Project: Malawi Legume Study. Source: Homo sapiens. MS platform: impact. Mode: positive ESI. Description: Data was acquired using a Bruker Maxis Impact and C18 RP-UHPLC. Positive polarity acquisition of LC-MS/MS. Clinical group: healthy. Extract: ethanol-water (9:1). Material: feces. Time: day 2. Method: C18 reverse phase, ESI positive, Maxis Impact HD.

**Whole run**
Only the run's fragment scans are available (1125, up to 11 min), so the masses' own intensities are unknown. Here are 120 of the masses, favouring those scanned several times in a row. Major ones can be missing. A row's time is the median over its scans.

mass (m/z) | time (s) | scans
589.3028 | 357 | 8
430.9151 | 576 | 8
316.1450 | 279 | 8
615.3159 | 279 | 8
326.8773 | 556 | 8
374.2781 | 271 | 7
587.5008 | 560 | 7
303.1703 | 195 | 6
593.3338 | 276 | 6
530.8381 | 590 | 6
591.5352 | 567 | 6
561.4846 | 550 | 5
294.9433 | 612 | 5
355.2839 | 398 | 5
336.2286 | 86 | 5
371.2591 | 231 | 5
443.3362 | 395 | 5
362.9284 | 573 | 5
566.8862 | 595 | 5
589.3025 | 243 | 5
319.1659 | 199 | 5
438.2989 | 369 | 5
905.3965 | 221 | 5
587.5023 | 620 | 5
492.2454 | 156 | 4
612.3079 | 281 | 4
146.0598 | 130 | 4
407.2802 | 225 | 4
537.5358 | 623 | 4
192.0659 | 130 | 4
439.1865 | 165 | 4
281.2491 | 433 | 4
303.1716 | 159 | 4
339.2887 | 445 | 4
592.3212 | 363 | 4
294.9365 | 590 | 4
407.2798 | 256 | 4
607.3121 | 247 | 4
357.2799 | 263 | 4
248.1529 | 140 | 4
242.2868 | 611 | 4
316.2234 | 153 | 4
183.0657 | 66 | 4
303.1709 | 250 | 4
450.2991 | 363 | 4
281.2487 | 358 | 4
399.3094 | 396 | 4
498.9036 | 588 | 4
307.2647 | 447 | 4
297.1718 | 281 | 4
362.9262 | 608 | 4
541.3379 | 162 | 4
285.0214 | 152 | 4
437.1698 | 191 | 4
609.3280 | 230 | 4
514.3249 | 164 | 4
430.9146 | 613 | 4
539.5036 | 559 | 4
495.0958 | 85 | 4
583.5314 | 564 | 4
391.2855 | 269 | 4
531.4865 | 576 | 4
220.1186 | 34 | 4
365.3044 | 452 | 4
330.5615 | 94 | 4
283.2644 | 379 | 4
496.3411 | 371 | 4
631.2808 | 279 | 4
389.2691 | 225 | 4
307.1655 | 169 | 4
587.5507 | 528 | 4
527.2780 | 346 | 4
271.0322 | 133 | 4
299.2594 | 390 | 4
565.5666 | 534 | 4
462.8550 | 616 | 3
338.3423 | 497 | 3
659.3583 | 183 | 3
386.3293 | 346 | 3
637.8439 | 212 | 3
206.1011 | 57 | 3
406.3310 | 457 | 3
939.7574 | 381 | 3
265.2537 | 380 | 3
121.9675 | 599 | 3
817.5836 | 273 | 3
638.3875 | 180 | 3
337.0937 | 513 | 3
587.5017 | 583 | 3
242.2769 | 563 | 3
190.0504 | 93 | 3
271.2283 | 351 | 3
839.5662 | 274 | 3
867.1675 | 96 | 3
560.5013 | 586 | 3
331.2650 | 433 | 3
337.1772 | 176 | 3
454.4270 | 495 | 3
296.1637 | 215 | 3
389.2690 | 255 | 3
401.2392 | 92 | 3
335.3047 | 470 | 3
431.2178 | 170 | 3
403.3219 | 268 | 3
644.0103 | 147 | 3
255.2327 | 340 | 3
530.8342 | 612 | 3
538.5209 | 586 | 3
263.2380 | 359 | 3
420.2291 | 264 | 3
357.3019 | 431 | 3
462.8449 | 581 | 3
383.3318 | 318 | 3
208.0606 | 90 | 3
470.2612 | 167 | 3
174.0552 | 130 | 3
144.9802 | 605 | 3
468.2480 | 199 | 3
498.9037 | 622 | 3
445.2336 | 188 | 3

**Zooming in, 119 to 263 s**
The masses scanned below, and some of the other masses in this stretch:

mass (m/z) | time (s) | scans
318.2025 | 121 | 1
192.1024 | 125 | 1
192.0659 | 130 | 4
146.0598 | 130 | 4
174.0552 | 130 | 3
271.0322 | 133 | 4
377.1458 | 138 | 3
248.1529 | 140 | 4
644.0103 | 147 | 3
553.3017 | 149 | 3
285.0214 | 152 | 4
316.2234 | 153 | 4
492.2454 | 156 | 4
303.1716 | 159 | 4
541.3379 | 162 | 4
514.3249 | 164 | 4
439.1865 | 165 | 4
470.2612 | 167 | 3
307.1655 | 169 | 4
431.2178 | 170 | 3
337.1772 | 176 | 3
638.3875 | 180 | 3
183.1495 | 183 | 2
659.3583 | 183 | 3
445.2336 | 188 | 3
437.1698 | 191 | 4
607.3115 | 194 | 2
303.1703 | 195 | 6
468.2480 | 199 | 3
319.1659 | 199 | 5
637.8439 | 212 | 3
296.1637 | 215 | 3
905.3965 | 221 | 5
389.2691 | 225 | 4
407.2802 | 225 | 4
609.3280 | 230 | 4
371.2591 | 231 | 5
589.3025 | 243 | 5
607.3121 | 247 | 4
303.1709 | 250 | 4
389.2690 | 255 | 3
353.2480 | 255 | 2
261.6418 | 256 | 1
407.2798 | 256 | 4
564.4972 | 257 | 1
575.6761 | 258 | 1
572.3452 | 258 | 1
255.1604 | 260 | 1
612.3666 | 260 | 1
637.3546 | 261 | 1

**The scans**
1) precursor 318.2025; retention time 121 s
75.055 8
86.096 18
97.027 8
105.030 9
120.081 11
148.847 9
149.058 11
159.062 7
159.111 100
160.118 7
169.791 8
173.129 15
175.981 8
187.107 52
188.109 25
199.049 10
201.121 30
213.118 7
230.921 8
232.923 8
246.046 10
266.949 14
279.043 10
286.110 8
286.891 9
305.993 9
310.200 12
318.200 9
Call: Tentative composition C14H28N3O5+. A better scan would help confirm this. Much of the strong signal is not assigned to this ion.

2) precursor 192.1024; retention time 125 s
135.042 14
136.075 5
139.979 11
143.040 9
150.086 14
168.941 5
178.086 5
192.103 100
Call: Tentative composition C11H14NO2+.

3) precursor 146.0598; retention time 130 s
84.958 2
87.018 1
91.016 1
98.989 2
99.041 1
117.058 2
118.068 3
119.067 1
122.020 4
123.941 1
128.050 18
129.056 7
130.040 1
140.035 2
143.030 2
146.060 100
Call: Ion formula C9H8NO+; adduct and structure open. A better scan would help confirm this.

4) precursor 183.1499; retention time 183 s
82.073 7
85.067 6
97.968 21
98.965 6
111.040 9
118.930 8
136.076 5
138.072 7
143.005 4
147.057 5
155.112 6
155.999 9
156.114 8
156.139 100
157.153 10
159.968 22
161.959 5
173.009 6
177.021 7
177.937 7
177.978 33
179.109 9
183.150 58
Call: Likely formula C10H18N2O ([M+H]+, ion C10H19N2O+). A better scan would help confirm this.
Peak formulas, by exact mass:
183.150: C10H19N2O+ (precursor)
156.139: C9H18NO+ (HCN lost)

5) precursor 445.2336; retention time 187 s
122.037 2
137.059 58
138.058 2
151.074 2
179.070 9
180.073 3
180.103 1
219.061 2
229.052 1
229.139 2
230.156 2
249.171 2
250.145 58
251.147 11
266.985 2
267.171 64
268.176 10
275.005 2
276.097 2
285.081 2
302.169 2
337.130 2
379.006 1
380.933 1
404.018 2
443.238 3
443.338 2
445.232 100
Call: [M+H]+ of C24H32N2O6; best candidate, uncertain: JBIR-94, COc1cc(CCC(=O)NCCCCNC(=O)CCc2ccc(O)c(OC)c2)ccc1O.
Chance of each structure for C24H32N2O6 [M+H]+:
JBIR-94, COc1cc(CCC(=O)NCCCCNC(=O)CCc2ccc(O)c(OC)c2)ccc1O (65%)
something else (35%)
Peak formulas, by exact mass:
445.232: C24H33N2O6+ (precursor)
267.171: C14H23N2O3+ (C10H10O3 lost)
179.070: C10H11O3+
137.059: C8H9O2+

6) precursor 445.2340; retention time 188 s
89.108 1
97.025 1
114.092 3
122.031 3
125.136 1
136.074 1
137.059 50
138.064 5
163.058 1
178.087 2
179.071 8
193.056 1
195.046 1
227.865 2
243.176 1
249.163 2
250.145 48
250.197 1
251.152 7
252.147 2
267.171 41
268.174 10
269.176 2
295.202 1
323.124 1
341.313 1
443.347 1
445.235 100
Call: [M+H]+ of C24H32N2O6; best candidate, uncertain: JBIR-94, COc1cc(CCC(=O)NCCCCNC(=O)CCc2ccc(O)c(OC)c2)ccc1O.
Chance of each structure for C24H32N2O6 [M+H]+:
JBIR-94, COc1cc(CCC(=O)NCCCCNC(=O)CCc2ccc(O)c(OC)c2)ccc1O (65%)
something else (35%)
Peak formulas, by exact mass:
445.235: C24H33N2O6+ (precursor)
267.171: C14H23N2O3+ (C10H10O3 lost)
251.152: C14H21NO3+•
250.145: C17H18N2+•
137.059: C8H9O2+
114.092: C6H12NO+

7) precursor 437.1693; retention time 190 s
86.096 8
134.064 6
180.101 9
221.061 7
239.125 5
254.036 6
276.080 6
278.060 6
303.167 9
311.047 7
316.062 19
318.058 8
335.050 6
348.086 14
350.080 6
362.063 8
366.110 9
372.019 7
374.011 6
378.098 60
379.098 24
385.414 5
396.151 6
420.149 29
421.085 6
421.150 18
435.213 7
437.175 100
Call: Small ions: 86.096 C5H12N+.

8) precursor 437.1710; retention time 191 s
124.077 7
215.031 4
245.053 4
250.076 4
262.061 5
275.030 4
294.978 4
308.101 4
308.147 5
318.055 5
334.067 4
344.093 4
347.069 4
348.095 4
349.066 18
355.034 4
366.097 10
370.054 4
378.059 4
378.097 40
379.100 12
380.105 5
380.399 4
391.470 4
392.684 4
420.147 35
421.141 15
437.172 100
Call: Tentative composition C24H25N2O6+. A better scan would help confirm this.

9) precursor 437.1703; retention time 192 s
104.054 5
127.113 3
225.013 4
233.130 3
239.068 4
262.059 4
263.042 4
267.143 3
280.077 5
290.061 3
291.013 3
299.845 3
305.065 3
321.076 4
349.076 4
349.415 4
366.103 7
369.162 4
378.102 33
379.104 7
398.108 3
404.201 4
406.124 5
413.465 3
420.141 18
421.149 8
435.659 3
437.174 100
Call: Losses from the precursor: NH3 to 420.141.

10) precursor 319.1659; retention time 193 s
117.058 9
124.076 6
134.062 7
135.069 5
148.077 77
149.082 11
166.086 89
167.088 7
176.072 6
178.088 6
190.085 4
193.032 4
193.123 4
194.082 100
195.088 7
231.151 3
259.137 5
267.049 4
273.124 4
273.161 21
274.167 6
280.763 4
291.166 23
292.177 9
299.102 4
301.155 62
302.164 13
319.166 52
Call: Ion formula C17H23N2O4+; adduct and structure open. A better scan would help confirm this.

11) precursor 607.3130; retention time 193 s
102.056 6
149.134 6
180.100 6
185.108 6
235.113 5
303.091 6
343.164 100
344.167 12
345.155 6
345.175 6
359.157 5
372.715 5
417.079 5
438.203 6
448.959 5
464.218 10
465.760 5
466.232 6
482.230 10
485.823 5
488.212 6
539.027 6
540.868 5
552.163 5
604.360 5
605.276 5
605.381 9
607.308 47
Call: Tentative composition C33H43N4O7+.
Chance of each structure:
C=CC1=C(C)C(C(O)c2[nH]c(Cc3[nH]c(CC4NC(=O)C(CC)=C4C)c(C)c3CCC(=O)O)c(CCC(=O)O)c2C)NC1=O as [M+H]+ (in silico) (4%)
CC(C)(C)OC(=O)CN(CCN1CCOCC1)Cc1ccc(C(=O)Oc2cccc3c2CN(C2CCC(=O)NC2=O)C3)cc1 as [M+H]+ (3%)
CCC(NC(=O)C(CC(C)C)NC(=O)OCc1ccccc1)C(=O)C(=O)NCC(O)c1cccc(Oc2ccccc2)c1 as [M+NH4]+ (3%)
something else (90%)
Peak formulas, by exact mass:
607.308: C33H43N4O7+ (precursor)
466.232: C26H32N3O5+ (C7H11NO2 lost)
464.218: C26H30N3O5+ (C7H13NO2 lost)
438.203: C24H28N3O5+ (C9H15NO2 lost)
359.157: C14H23N4O7+
345.175: C14H25N4O6+
345.155: C17H21N4O4+
343.164: C19H23N2O4+
185.108: C12H13N2+

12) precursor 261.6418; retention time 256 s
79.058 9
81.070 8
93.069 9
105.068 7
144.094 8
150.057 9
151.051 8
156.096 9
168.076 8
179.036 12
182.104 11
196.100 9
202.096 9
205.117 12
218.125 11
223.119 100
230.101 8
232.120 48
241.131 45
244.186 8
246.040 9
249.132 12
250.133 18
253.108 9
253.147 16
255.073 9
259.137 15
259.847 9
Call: Unassigned.

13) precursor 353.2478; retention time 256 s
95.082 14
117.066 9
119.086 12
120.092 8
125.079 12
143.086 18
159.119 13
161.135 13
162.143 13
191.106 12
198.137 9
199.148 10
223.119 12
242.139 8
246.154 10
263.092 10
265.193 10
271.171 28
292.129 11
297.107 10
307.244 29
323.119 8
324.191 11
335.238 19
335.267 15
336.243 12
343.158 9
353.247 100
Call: Tentative composition C24H33O2+.

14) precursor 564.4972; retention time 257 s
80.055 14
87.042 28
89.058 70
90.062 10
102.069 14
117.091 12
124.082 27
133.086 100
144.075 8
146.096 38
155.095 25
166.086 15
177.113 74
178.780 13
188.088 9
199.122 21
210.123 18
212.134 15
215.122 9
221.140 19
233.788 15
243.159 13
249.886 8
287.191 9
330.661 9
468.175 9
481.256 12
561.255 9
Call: Small ions: 166.086 C9H12NO2+, 146.096 C10H12N+, 133.086 C6H13O3+, 117.091 C6H13O2+. Commonly read as 133.086 (polyethylene glycol unit), though other structures fit.

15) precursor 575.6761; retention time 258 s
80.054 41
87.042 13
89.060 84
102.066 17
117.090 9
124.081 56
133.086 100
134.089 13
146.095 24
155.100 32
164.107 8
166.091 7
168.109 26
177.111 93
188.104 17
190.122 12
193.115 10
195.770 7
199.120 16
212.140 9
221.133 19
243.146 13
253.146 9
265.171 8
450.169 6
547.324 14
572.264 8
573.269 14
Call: Small ions: 164.107 C10H14NO+, 146.095 C10H12N+, 133.086 C6H13O3+, 89.060 C4H9O2+. Commonly read as 133.086 (polyethylene glycol unit), 89.060 (polyethylene glycol unit), though other structures fit.

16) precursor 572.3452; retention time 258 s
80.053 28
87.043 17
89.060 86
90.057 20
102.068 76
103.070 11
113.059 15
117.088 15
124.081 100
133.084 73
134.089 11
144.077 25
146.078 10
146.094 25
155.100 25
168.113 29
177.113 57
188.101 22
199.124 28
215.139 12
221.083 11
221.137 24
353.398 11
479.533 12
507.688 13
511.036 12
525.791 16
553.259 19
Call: Small ions: 89.060 C4H9O2+, 87.043 C4H7O2+. Commonly read as 89.060 (polyethylene glycol unit), though other structures fit.

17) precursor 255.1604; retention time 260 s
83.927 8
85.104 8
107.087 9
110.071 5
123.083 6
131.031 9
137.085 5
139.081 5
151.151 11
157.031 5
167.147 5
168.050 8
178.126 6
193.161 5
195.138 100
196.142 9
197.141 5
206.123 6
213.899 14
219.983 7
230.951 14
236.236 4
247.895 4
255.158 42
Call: Ion formula C14H23O4+; adduct and structure open. A better scan would help confirm this.
Peak formulas, by exact mass:
255.158: C14H23O4+ (precursor)
195.138: C12H19O2+ (C2H4O2 lost)

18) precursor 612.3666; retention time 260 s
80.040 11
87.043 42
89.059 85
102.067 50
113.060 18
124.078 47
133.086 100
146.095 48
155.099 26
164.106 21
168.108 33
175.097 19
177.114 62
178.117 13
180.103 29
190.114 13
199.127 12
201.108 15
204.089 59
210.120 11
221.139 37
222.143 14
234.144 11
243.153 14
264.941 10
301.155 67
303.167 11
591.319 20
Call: Small ions: 133.086 C6H13O3+, 89.059 C4H9O2+, 87.043 C4H7O2+. Commonly read as 133.086 (polyethylene glycol unit), 89.059 (polyethylene glycol unit), though other structures fit.

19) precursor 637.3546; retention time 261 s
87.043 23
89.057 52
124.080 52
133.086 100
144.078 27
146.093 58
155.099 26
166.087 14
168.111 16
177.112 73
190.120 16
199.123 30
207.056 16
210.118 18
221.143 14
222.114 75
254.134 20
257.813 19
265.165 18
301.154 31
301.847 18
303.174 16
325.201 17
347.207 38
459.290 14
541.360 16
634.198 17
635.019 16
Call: Small ions: 166.087 C9H12NO2+, 133.086 C6H13O3+, 87.043 C4H7O2+. Commonly read as 133.086 (polyethylene glycol unit), though other structures fit.

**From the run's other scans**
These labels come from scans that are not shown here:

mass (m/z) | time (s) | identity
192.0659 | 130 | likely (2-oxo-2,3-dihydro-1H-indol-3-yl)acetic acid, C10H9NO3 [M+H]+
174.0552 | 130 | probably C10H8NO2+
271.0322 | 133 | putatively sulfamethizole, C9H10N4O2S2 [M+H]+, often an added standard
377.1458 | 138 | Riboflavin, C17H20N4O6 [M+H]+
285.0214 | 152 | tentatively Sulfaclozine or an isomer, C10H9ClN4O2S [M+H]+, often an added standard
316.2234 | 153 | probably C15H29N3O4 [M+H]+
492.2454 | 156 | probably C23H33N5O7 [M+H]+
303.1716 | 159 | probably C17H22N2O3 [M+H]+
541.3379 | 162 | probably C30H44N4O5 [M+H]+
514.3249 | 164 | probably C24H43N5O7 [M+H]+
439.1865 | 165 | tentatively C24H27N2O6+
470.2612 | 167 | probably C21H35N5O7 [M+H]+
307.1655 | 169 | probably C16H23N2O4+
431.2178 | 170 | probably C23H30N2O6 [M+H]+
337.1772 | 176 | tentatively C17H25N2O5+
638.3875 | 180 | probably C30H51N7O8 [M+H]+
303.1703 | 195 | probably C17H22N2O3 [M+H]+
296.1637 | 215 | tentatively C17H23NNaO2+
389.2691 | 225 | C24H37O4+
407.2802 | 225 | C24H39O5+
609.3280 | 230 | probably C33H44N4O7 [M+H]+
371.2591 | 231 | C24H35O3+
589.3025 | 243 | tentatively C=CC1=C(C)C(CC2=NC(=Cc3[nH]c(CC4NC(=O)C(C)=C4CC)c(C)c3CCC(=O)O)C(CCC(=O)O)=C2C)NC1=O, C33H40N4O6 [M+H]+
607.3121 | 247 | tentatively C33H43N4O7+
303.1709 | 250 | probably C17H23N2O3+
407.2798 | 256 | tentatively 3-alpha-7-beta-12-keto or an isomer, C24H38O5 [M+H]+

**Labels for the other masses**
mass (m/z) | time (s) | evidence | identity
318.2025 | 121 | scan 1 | tentatively C14H28N3O5+ (the spectrum may be mixed)
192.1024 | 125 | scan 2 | tentatively C11H14NO2+
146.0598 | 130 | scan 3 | probably C9H8NO+
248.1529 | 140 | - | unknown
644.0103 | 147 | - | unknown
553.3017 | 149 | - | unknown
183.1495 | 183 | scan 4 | probably C10H18N2O [M+H]+
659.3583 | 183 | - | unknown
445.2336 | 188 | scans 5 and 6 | tentatively JBIR-94, C24H32N2O6 [M+H]+
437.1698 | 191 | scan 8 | tentatively C24H25N2O6+
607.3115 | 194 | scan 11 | tentatively C33H43N4O7+
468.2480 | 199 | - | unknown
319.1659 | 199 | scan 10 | probably C17H23N2O4+
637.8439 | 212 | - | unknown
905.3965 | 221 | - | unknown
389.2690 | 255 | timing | probably [M+H-H2O]+ of the molecule that gives 407.2798 (tentatively 3-alpha-7-beta-12-keto or an isomer)
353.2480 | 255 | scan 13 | tentatively C24H33O2+
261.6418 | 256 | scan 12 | unknown
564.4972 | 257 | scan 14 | unknown
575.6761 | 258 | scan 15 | unknown
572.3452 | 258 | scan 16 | unknown
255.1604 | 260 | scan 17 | probably C14H23O4+
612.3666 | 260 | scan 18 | unknown
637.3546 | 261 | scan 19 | unknown

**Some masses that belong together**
- At 256 s, 2 masses probably come from one molecule, tentatively 3-alpha-7-beta-12-keto or an isomer (C24H38O5): 407.2798 [M+H]+ and 389.2690 [M+H-H2O]+.